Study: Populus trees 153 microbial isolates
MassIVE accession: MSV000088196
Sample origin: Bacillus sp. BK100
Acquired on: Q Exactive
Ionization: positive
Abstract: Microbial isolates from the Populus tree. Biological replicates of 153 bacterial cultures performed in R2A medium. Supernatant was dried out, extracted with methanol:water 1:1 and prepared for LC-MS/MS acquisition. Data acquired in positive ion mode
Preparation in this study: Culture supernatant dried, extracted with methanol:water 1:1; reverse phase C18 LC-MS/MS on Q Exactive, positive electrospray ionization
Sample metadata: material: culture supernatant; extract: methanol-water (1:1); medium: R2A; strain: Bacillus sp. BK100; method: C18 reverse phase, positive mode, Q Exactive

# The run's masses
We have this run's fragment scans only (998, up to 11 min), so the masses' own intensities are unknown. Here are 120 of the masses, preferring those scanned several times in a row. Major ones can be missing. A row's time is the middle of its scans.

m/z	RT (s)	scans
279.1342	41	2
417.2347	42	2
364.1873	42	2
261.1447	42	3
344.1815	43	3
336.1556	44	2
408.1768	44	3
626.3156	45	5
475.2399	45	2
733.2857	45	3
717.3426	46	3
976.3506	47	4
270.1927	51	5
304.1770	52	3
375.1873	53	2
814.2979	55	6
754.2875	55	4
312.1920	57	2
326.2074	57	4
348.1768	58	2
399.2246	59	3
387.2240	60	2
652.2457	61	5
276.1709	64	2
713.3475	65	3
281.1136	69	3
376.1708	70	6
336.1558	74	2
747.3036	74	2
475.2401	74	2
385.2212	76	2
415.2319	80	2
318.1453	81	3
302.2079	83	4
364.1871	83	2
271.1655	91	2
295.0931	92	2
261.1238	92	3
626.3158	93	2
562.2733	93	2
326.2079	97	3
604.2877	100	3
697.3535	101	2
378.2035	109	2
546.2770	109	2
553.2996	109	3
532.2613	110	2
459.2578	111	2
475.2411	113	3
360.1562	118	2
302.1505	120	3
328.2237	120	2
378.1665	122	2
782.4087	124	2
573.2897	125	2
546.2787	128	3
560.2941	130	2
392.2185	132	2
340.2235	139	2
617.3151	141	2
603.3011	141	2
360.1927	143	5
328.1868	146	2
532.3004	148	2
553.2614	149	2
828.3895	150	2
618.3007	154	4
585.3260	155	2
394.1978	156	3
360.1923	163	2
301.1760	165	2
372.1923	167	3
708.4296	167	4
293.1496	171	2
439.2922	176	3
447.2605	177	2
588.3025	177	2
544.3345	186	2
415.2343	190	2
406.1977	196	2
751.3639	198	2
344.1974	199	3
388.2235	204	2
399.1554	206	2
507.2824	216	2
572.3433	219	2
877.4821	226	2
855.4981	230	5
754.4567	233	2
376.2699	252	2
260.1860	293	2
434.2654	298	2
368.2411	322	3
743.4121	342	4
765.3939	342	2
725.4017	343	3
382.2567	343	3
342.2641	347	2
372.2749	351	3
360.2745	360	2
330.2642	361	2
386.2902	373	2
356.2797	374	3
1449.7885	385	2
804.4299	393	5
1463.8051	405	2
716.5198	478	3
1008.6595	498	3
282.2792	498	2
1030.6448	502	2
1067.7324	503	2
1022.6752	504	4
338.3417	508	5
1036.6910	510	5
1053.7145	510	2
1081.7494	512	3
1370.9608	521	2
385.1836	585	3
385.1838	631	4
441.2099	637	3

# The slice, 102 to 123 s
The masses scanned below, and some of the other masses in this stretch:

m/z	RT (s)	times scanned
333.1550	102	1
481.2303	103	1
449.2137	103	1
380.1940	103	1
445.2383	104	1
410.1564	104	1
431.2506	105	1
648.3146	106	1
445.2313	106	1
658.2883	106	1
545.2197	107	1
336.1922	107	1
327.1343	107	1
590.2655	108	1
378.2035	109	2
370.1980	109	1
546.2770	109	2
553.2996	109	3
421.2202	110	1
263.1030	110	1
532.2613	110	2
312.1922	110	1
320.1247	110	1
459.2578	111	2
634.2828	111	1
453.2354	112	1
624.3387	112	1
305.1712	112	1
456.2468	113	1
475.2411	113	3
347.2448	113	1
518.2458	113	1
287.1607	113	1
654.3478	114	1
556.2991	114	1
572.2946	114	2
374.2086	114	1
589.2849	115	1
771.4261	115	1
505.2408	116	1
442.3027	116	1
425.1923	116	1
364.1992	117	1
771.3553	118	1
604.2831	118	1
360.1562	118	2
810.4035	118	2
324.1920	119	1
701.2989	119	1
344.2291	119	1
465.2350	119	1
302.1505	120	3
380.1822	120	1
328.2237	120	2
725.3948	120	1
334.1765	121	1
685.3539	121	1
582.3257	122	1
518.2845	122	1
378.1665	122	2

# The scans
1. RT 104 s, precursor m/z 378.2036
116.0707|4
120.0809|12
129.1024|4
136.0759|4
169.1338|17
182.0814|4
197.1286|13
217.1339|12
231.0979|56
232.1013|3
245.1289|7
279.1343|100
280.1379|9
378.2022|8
[M+H]+ of C19H27N3O5; a weak lead is Val-Pro-Tyr, CC(C)C(N)C(=O)N1CCCC1C(=O)NC(Cc1ccc(O)cc1)C(=O)O or something close to it.
Peak formulas, by exact mass: 136.0759 C8H10NO+; 169.1338 C9H17N2O+; 197.1286 C10H17N2O2+; 217.1339 C13H17N2O+; 231.0979 C9H15N2O5+; 245.1289 C14H17N2O2+; 279.1343 C14H19N2O4+ (C5H9NO lost); 378.2022 C19H28N3O5+ precursor

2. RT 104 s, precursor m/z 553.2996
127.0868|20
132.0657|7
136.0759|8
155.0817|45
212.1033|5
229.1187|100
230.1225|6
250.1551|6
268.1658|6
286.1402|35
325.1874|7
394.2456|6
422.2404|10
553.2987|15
C25H41N6O8+; most likely C25H40N6O8 as [M+H]+. No structure assigned.
Peak formulas, by exact mass: 127.0868 C6H11N2O+; 132.0657 C5H10NO3+; 136.0759 C8H10NO+; 155.0817 C7H11N2O2+; 212.1033 C9H14N3O3+; 229.1187 C10H17N2O4+; 250.1551 C13H20N3O2+; 268.1658 C13H22N3O3+; 286.1402 C12H20N3O5+; 325.1874 C15H25N4O4+; 394.2456 C19H32N5O4+; 422.2404 C20H32N5O5+; 553.2987 C25H41N6O8+ precursor

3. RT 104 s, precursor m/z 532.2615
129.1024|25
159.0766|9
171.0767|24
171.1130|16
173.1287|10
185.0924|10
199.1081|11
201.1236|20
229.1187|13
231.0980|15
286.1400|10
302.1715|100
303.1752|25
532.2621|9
Tentative composition C22H38N5O10+.
Peak formulas, by exact mass: 159.0766 C6H11N2O3+; 171.0767 C7H11N2O3+; 171.1130 C8H15N2O2+; 173.1287 C8H17N2O2+; 185.0924 C8H13N2O3+; 199.1081 C9H15N2O3+; 201.1236 C9H17N2O3+; 229.1187 C10H17N2O4+; 231.0980 C9H15N2O5+; 286.1400 C12H20N3O5+; 302.1715 C13H24N3O5+; 532.2621 C22H38N5O10+ precursor

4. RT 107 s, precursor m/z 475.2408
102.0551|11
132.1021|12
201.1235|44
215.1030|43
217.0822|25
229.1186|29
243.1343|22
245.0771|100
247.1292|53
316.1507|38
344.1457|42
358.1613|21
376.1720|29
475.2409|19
C20H35N4O9+; most likely C20H34N4O9 as [M+H]+. No structure assigned. Likely class: Polypeptides.
Peak formulas, by exact mass: 102.0551 C4H8NO2+; 132.1021 C6H14NO2+; 201.1235 C9H17N2O3+; 215.1030 C9H15N2O4+; 217.0822 C8H13N2O5+; 229.1186 C10H17N2O4+; 243.1343 C11H19N2O4+; 245.0771 C9H13N2O6+; 247.1292 C10H19N2O5+; 316.1507 C13H22N3O6+; 344.1457 C14H22N3O7+; 358.1613 C15H24N3O7+; 376.1720 C15H26N3O8+ (C5H9NO lost); 475.2409 C20H35N4O9+ precursor

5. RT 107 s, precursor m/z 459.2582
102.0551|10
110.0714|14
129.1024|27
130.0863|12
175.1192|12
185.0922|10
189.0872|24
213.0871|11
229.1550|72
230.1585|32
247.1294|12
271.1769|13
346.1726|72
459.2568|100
By mass alone: 130.0863 C6H12NO2+, 110.0714 C5H8N3+, 102.0551 C4H8NO2+. Possible markers: 110.0714 (histidine immonium).

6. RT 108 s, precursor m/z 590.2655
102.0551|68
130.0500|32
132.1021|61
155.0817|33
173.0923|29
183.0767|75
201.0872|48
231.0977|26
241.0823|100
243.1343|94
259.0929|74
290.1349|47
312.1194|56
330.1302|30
Tentative composition C24H40N5O12+. A better scan would help confirm this.
Peak formulas, by exact mass: 102.0551 C4H8NO2+; 130.0500 C5H8NO3+; 132.1021 C6H14NO2+; 155.0817 C7H11N2O2+; 173.0923 C7H13N2O3+; 183.0767 C8H11N2O3+; 201.0872 C8H13N2O4+; 231.0977 C9H15N2O5+; 241.0823 C10H13N2O5+; 243.1343 C11H19N2O4+; 259.0929 C10H15N2O6+; 290.1349 C11H20N3O6+; 312.1194 C13H18N3O6+; 330.1302 C13H20N3O7+

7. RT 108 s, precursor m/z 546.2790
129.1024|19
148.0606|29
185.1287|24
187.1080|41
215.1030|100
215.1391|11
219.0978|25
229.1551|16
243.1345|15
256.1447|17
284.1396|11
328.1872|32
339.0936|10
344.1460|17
By mass alone: 148.0606 C5H10NO4+.

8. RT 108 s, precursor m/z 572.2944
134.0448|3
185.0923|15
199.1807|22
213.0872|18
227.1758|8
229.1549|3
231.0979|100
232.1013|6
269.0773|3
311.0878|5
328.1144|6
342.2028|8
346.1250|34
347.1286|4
C25H42N5O10+; most likely C25H41N5O10 as [M+H]+. No structure assigned.
Peak formulas, by exact mass: 185.0923 C8H13N2O3+; 199.1807 C11H23N2O+; 213.0872 C9H13N2O4+; 227.1758 C12H23N2O2+; 231.0979 C9H15N2O5+; 311.0878 C13H15N2O7+; 328.1144 C13H18N3O7+; 342.2028 C16H28N3O5+; 346.1250 C13H20N3O8+

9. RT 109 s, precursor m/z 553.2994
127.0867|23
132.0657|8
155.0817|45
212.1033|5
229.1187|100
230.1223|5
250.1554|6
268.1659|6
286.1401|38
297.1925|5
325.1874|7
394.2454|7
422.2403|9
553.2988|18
C25H41N6O8+; most likely C25H40N6O8 as [M+H]+. No structure assigned. Likely class: Polypeptides.
Peak formulas, by exact mass: 127.0867 C6H11N2O+; 132.0657 C5H10NO3+; 155.0817 C7H11N2O2+; 212.1033 C9H14N3O3+; 229.1187 C10H17N2O4+; 250.1554 C13H20N3O2+; 268.1659 C13H22N3O3+; 286.1401 C12H20N3O5+; 297.1925 C14H25N4O3+; 325.1874 C15H25N4O4+; 394.2454 C19H32N5O4+; 422.2403 C20H32N5O5+; 553.2988 C25H41N6O8+ precursor

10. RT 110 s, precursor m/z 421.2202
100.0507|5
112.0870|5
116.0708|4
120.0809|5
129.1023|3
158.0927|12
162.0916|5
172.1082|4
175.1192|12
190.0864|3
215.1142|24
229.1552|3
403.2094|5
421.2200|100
Formula candidates: C19H29N6O5+ 0.43. Precursor loses H2O to 403.2094. By mass alone: 172.1082 C7H14N3O2+, 158.0927 C6H12N3O2+, 116.0708 C5H10NO2+, 112.0870 C5H10N3+, 100.0507 C3H6N3O+.

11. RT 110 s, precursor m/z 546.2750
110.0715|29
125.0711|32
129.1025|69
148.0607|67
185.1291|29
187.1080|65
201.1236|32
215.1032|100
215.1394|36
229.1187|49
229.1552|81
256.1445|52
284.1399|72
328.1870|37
Formula candidates: C27H40N5O5S+ 0.15; C21H41N5NaO10+ 0.13. By mass alone: 148.0607 C5H10NO4+, 125.0711 C6H9N2O+, 110.0715 C5H8N3+. Possible markers: 110.0715 (histidine immonium).

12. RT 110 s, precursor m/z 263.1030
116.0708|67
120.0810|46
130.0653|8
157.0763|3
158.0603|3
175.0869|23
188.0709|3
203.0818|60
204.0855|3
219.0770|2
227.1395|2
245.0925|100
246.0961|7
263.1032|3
[M+H]+ of C13H14N2O4; a weak lead is O=C(O)CC1NC(=O)C(Cc2ccccc2)NC1=O or something close to it.
Peak formulas, by exact mass: 116.0708 C5H10NO2+; 130.0653 C9H8N+; 175.0869 C10H11N2O+ (C3H4O3 lost); 203.0818 C11H11N2O2+ (C2H4O2 lost); 245.0925 C13H13N2O3+ (H2O lost); 263.1032 C13H15N2O4+ precursor

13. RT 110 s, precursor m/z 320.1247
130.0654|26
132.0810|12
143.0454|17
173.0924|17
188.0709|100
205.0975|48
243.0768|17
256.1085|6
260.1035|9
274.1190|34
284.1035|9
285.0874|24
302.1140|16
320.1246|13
[M+H]+ of C15H17N3O5; a weak lead is aspartyltryptophan, NC(CC(=O)O)C(=O)NC(Cc1c[nH]c2ccccc12)C(=O)O or something close to it.
Peak formulas, by exact mass: 130.0654 C9H8N+; 132.0810 C9H10N+; 143.0454 C5H7N2O3+; 173.0924 C7H13N2O3+; 188.0709 C11H10NO2+; 205.0975 C11H13N2O2+; 243.0768 C13H11N2O3+ (C2H7NO2 lost); 256.1085 C14H14N3O2+ (CH2O2 + H2O lost); 260.1035 C13H14N3O3+ (C2H4O2 lost); 274.1190 C14H16N3O3+ (CH2O2 lost); 284.1035 C15H14N3O3+ (2 H2O lost); 285.0874 C15H13N2O4+ (H2O + NH3 lost); 302.1140 C15H16N3O4+ (H2O lost); 320.1246 C15H18N3O5+ precursor

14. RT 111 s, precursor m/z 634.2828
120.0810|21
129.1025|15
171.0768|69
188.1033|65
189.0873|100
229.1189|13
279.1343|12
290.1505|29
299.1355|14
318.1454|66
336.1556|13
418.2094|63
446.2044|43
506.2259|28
C28H40N7O10+; most likely C28H39N7O10 as [M+H]+. No structure assigned. A better scan would help confirm this.
Peak formulas, by exact mass: 171.0768 C7H11N2O3+; 188.1033 C7H14N3O3+; 189.0873 C7H13N2O4+; 279.1343 C14H19N2O4+; 290.1505 C15H20N3O3+; 299.1355 C12H19N4O5+; 318.1454 C16H20N3O4+; 336.1556 C16H22N3O5+; 418.2094 C20H28N5O5+; 446.2044 C21H28N5O6+; 506.2259 C23H32N5O8+

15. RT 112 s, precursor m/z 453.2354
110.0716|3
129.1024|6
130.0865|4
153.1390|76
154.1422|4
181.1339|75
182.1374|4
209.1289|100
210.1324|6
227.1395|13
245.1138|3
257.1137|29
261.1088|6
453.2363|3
C21H33N4O7+; most likely C21H32N4O7 as [M+H]+. No structure assigned.
Peak formulas, by exact mass: 153.1390 C9H17N2+; 181.1339 C10H17N2O+; 209.1289 C11H17N2O2+; 227.1395 C11H19N2O3+; 257.1137 C11H17N2O5+; 261.1088 C10H17N2O6+; 453.2363 C21H33N4O7+ precursor

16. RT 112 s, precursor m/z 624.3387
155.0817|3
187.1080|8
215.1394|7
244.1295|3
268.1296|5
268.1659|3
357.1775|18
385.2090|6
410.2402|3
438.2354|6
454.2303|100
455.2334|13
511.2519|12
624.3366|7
Tentative composition C28H46N7O9+.
Peak formulas, by exact mass: 187.1080 C8H15N2O3+; 215.1394 C10H19N2O3+; 268.1296 C12H18N3O4+; 357.1775 C15H25N4O6+; 385.2090 C17H29N4O6+; 438.2354 C20H32N5O6+; 454.2303 C20H32N5O7+; 511.2519 C22H35N6O8+; 624.3366 C28H46N7O9+ precursor

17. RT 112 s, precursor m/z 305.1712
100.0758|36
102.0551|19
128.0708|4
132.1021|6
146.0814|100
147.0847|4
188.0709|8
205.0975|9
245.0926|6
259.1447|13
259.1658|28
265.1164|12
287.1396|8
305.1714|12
C13H25N2O6+; most likely C13H24N2O6 as [M+H]+. No structure assigned.
Peak formulas, by exact mass: 100.0758 C5H10NO+; 102.0551 C4H8NO2+; 128.0708 C6H10NO2+; 132.1021 C6H14NO2+; 146.0814 C6H12NO3+; 188.0709 C11H10NO2+; 205.0975 C11H13N2O2+; 259.1658 C12H23N2O4+ (CH2O2 lost); 305.1714 C13H25N2O6+ precursor

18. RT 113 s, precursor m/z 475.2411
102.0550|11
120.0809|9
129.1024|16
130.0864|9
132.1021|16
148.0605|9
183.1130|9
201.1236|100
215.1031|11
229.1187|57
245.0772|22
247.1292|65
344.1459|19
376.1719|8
C20H35N4O9+; most likely C20H34N4O9 as [M+H]+. No structure assigned.
Peak formulas, by exact mass: 102.0550 C4H8NO2+; 130.0864 C6H12NO2+; 132.1021 C6H14NO2+; 148.0605 C5H10NO4+; 183.1130 C9H15N2O2+; 201.1236 C9H17N2O3+; 215.1031 C9H15N2O4+; 229.1187 C10H17N2O4+; 245.0772 C9H13N2O6+; 247.1292 C10H19N2O5+; 344.1459 C14H22N3O7+; 376.1719 C15H26N3O8+ (C5H9NO lost)

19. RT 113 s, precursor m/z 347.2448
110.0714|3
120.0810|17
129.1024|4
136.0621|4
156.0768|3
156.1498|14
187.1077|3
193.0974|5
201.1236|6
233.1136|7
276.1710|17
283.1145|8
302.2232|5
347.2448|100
Precursor loses CH3NO to 302.2232. By mass alone: 156.1498 C8H18N3+, 156.0768 C6H10N3O2+, 136.0621 C5H6N5+, 110.0714 C5H8N3+. Possible markers: 136.0621 (protonated adenine), 110.0714 (histidine immonium).

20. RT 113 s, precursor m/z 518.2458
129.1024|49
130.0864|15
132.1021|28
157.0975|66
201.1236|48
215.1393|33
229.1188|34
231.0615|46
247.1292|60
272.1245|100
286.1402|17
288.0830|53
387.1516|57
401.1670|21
Tentative composition C21H36N5O10+.
Peak formulas, by exact mass: 130.0864 C6H12NO2+; 132.1021 C6H14NO2+; 157.0975 C7H13N2O2+; 201.1236 C9H17N2O3+; 215.1393 C10H19N2O3+; 229.1188 C10H17N2O4+; 231.0615 C8H11N2O6+; 247.1292 C10H19N2O5+; 272.1245 C11H18N3O5+; 286.1402 C12H20N3O5+; 288.0830 C10H14N3O7+; 387.1516 C15H23N4O8+; 401.1670 C16H25N4O8+

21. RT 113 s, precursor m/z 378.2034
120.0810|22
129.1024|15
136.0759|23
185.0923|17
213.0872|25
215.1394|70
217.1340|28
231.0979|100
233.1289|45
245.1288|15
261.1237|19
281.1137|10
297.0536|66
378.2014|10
C19H28N3O5+; most likely C19H27N3O5 as [M+H]+. No structure assigned. A better scan would help confirm this.
Peak formulas, by exact mass: 136.0759 C8H10NO+; 185.0923 C8H13N2O3+; 213.0872 C9H13N2O4+; 215.1394 C10H19N2O3+; 217.1340 C13H17N2O+; 231.0979 C9H15N2O5+; 233.1289 C13H17N2O2+; 245.1288 C14H17N2O2+; 261.1237 C14H17N2O3+; 281.1137 C13H17N2O5+ (C6H11N lost); 378.2014 C19H28N3O5+ precursor

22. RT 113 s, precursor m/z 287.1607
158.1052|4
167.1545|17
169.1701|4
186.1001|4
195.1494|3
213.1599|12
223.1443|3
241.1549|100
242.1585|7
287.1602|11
Comes out with scan 17, and together they fit one molecule, C13H24N2O6, as [M+H]+ there and [M+H-H2O]+ here. That would make the ion C13H23N2O5+.
Peak formulas, by exact mass: 167.1545 C10H19N2+; 213.1599 C11H21N2O2+ (C2H2O3 lost); 241.1549 C12H21N2O3+ (CH2O2 lost); 287.1602 C13H23N2O5+ precursor

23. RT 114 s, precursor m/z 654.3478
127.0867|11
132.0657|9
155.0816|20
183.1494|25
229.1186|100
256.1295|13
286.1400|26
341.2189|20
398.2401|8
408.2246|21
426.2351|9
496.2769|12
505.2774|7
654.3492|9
C29H48N7O10+; most likely C29H47N7O10 as [M+H]+. No structure assigned.
Peak formulas, by exact mass: 127.0867 C6H11N2O+; 132.0657 C5H10NO3+; 155.0816 C7H11N2O2+; 183.1494 C10H19N2O+; 229.1186 C10H17N2O4+; 256.1295 C11H18N3O4+; 286.1400 C12H20N3O5+; 341.2189 C16H29N4O4+; 496.2769 C23H38N5O7+; 654.3492 C29H48N7O10+ precursor

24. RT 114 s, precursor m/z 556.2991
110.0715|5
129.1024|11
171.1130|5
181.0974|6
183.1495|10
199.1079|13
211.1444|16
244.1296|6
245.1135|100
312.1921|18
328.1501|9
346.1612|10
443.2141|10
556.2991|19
C25H42N5O9+; most likely C25H41N5O9 as [M+H]+. No structure assigned.
Peak formulas, by exact mass: 110.0715 C5H8N3+; 171.1130 C8H15N2O2+; 181.0974 C9H13N2O2+; 183.1495 C10H19N2O+; 199.1079 C9H15N2O3+; 211.1444 C11H19N2O2+; 244.1296 C10H18N3O4+; 245.1135 C10H17N2O5+; 312.1921 C15H26N3O4+; 328.1501 C14H22N3O6+; 346.1612 C14H24N3O7+; 443.2141 C19H31N4O8+; 556.2991 C25H42N5O9+ precursor

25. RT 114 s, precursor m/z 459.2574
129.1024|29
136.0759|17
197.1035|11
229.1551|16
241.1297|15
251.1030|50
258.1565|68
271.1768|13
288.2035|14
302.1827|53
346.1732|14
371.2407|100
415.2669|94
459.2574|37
Precursor loses CO2 to 415.2669. By mass alone: 136.0759 C8H10NO+. Possible markers: 136.0759 (tyrosine immonium).

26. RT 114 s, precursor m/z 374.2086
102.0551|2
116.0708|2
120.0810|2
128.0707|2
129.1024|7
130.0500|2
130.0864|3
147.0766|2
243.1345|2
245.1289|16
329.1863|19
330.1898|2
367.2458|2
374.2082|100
Precursor loses CH3NO to 329.1863. By mass alone: 147.0766 C5H11N2O3+, 130.0864 C6H12NO2+, 130.0500 C5H8NO3+, 128.0707 C6H10NO2+, 116.0708 C5H10NO2+, 102.0551 C4H8NO2+.

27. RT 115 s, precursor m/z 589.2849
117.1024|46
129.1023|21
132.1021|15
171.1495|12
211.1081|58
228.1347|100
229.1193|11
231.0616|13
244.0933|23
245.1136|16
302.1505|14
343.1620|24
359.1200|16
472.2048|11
By mass alone: 171.1495 C9H19N2O+, 132.1021 C6H14NO2+, 117.1024 C5H13N2O+.

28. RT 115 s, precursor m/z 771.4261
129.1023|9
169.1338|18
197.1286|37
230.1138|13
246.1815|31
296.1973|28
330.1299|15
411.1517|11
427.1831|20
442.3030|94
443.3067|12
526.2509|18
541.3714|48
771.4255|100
C34H59N8O12+; most likely C34H58N8O12 as [M+H]+. No structure assigned. A better scan would help confirm this.
Peak formulas, by exact mass: 169.1338 C9H17N2O+; 197.1286 C10H17N2O2+; 230.1138 C9H16N3O4+; 246.1815 C11H24N3O3+; 296.1973 C15H26N3O3+; 330.1299 C13H20N3O7+; 427.1831 C18H27N4O8+; 526.2509 C23H36N5O9+; 771.4255 C34H59N8O12+ precursor

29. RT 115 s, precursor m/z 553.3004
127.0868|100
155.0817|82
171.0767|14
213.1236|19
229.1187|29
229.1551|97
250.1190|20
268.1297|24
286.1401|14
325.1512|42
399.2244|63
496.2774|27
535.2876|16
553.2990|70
C25H41N6O8+; most likely C25H40N6O8 as [M+H]+. No structure assigned.
Peak formulas, by exact mass: 127.0868 C6H11N2O+; 155.0817 C7H11N2O2+; 171.0767 C7H11N2O3+; 213.1236 C10H17N2O3+; 229.1187 C10H17N2O4+; 229.1551 C11H21N2O3+; 250.1190 C12H16N3O3+; 268.1297 C12H18N3O4+; 286.1401 C12H20N3O5+; 325.1512 C14H21N4O5+; 399.2244 C18H31N4O6+; 496.2774 C23H38N5O7+ (C2H3NO lost); 535.2876 C25H39N6O7+ (H2O lost); 553.2990 C25H41N6O8+ precursor

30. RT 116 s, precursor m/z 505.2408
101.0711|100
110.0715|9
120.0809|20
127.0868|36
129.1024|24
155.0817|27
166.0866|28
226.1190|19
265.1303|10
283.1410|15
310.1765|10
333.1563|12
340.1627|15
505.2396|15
C23H33N6O7+; most likely C23H32N6O7 as [M+H]+. No structure assigned.
Peak formulas, by exact mass: 101.0711 C4H9N2O+; 110.0715 C5H8N3+; 127.0868 C6H11N2O+; 155.0817 C7H11N2O2+; 166.0866 C9H12NO2+; 226.1190 C10H16N3O3+; 265.1303 C12H17N4O3+; 283.1410 C12H19N4O4+; 310.1765 C15H24N3O4+; 333.1563 C16H21N4O4+; 340.1627 C14H22N5O5+; 505.2396 C23H33N6O7+ precursor

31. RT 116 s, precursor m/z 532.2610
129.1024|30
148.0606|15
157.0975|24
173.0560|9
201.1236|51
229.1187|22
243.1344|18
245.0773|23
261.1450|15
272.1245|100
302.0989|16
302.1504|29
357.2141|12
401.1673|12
C22H38N5O10+; most likely C22H37N5O10 as [M+H]+. No structure assigned. Likely class: Polypeptides.
Peak formulas, by exact mass: 148.0606 C5H10NO4+; 157.0975 C7H13N2O2+; 173.0560 C6H9N2O4+; 201.1236 C9H17N2O3+; 229.1187 C10H17N2O4+; 243.1344 C11H19N2O4+; 245.0773 C9H13N2O6+; 261.1450 C11H21N2O5+; 272.1245 C11H18N3O5+; 302.0989 C11H16N3O7+; 357.2141 C16H29N4O5+; 401.1673 C16H25N4O8+

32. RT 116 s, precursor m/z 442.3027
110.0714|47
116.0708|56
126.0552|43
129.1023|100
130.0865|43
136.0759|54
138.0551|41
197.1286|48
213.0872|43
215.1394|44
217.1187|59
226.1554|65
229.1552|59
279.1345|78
Formula candidates: C21H40N5O5+ 0.54. The first would be C21H39N5O5 as [M+H]+. Assuming C21H40N5O5+: fragment formulas: 229.1552 C11H21N2O3+, 226.1554 C11H20N3O2+, 217.1187 C9H17N2O4+, 215.1394 C10H19N2O3+, 213.0872 C9H13N2O4+, 197.1286 C10H17N2O2+, 138.0551 C7H8NO2+, 136.0759 C8H10NO+, 130.0865 C6H12NO2+, 126.0552 C6H8NO2+, 116.0708 C5H10NO2+, 110.0714 C5H8N3+.

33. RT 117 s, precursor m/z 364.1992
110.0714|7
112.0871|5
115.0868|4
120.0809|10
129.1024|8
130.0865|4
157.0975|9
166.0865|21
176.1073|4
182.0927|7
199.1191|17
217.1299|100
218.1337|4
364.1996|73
[M+H]+ of C17H25N5O4; a weak lead is CC(=O)NC(CCCN=C(N)N)C(=O)NC(Cc1ccccc1)C(=O)O or something close to it.
Peak formulas, by exact mass: 110.0714 C5H8N3+; 112.0871 C5H10N3+; 115.0868 C5H11N2O+; 157.0975 C7H13N2O2+; 166.0865 C9H12NO2+; 182.0927 C8H12N3O2+; 199.1191 C8H15N4O2+; 217.1299 C8H17N4O3+; 364.1996 C17H26N5O4+ precursor
Candidates for C17H25N5O4 [M+H]+, with the chance of each: CC(=O)NC(CCCN=C(N)N)C(=O)NC(Cc1ccccc1)C(=O)O 0.41; none of these 0.59

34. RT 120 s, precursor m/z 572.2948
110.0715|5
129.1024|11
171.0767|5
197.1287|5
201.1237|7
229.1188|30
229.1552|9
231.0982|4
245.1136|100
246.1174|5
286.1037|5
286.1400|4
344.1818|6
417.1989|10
Tentative composition C25H42N5O10+. A better scan would help confirm this.
Peak formulas, by exact mass: 110.0715 C5H8N3+; 171.0767 C7H11N2O3+; 197.1287 C10H17N2O2+; 201.1237 C9H17N2O3+; 229.1188 C10H17N2O4+; 229.1552 C11H21N2O3+; 231.0982 C9H15N2O5+; 245.1136 C10H17N2O5+; 286.1037 C11H16N3O6+; 286.1400 C12H20N3O5+; 344.1818 C15H26N3O6+; 417.1989 C17H29N4O8+

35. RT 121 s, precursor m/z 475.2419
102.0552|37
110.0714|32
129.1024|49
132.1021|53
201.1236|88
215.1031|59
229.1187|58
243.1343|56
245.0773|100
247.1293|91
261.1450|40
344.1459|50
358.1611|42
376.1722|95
C20H35N4O9+; most likely C20H34N4O9 as [M+H]+. No structure assigned.
Peak formulas, by exact mass: 102.0552 C4H8NO2+; 110.0714 C5H8N3+; 132.1021 C6H14NO2+; 201.1236 C9H17N2O3+; 215.1031 C9H15N2O4+; 229.1187 C10H17N2O4+; 243.1343 C11H19N2O4+; 245.0773 C9H13N2O6+; 247.1293 C10H19N2O5+; 261.1450 C11H21N2O5+; 344.1459 C14H22N3O7+; 358.1611 C15H24N3O7+; 376.1722 C15H26N3O8+ (C5H9NO lost)

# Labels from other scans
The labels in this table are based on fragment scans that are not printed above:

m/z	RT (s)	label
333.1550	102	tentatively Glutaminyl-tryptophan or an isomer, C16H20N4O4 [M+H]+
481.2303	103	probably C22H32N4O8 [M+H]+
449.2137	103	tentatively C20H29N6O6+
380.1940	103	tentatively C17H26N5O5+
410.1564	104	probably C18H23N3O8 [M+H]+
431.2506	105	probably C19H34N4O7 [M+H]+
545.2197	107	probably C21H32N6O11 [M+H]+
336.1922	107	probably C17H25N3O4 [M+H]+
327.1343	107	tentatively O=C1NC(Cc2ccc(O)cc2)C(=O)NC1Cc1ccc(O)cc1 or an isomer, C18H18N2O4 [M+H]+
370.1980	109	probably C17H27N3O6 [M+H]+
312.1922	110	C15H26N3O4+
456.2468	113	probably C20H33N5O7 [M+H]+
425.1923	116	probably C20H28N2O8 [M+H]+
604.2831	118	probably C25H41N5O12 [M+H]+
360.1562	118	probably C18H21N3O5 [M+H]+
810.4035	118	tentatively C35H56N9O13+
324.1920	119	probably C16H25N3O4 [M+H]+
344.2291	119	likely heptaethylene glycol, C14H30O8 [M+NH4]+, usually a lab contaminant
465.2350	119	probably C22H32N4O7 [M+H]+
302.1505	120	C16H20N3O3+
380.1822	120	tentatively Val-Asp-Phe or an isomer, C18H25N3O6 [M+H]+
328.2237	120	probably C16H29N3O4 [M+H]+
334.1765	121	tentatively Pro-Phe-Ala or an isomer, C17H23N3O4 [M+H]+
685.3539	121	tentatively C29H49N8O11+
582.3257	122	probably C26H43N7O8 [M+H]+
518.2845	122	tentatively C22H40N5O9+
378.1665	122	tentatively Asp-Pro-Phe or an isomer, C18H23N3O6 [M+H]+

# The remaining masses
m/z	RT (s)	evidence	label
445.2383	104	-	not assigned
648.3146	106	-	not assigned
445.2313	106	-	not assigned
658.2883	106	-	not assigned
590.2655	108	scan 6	tentatively C24H40N5O12+
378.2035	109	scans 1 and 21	tentatively Val-Pro-Tyr or an isomer, C19H27N3O5 [M+H]+
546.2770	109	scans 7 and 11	not assigned
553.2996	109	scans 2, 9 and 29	probably C25H40N6O8 [M+H]+
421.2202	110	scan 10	not assigned
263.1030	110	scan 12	tentatively O=C(O)CC1NC(=O)C(Cc2ccccc2)NC1=O or an isomer, C13H14N2O4 [M+H]+
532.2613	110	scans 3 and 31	probably C22H37N5O10 [M+H]+
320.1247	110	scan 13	tentatively aspartyltryptophan or an isomer, C15H17N3O5 [M+H]+
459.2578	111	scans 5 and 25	not assigned
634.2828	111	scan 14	probably C28H39N7O10 [M+H]+
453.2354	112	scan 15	probably C21H32N4O7 [M+H]+
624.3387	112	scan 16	tentatively C28H46N7O9+
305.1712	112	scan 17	probably C13H24N2O6 [M+H]+
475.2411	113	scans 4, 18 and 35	probably C20H34N4O9 [M+H]+
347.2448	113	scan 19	not assigned
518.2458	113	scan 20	tentatively C21H36N5O10+
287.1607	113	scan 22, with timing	probably [M+H-H2O]+ of the molecule that gives 305.1712 (C13H24N2O6)
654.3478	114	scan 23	probably C29H47N7O10 [M+H]+
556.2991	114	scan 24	probably C25H41N5O9 [M+H]+
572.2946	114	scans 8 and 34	probably C25H41N5O10 [M+H]+
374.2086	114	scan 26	not assigned
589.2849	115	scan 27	not assigned
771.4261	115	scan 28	probably C34H58N8O12 [M+H]+
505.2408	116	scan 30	probably C23H32N6O7 [M+H]+
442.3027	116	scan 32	not assigned
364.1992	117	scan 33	tentatively CC(=O)NC(CCCN=C(N)N)C(=O)NC(Cc1ccccc1)C(=O)O or an isomer, C17H25N5O4 [M+H]+
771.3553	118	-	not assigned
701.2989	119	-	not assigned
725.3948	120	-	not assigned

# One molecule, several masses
- At 112 s, 2 masses probably come from one molecule, C13H24N2O6: 305.1712 [M+H]+ and 287.1607 [M+H-H2O]+.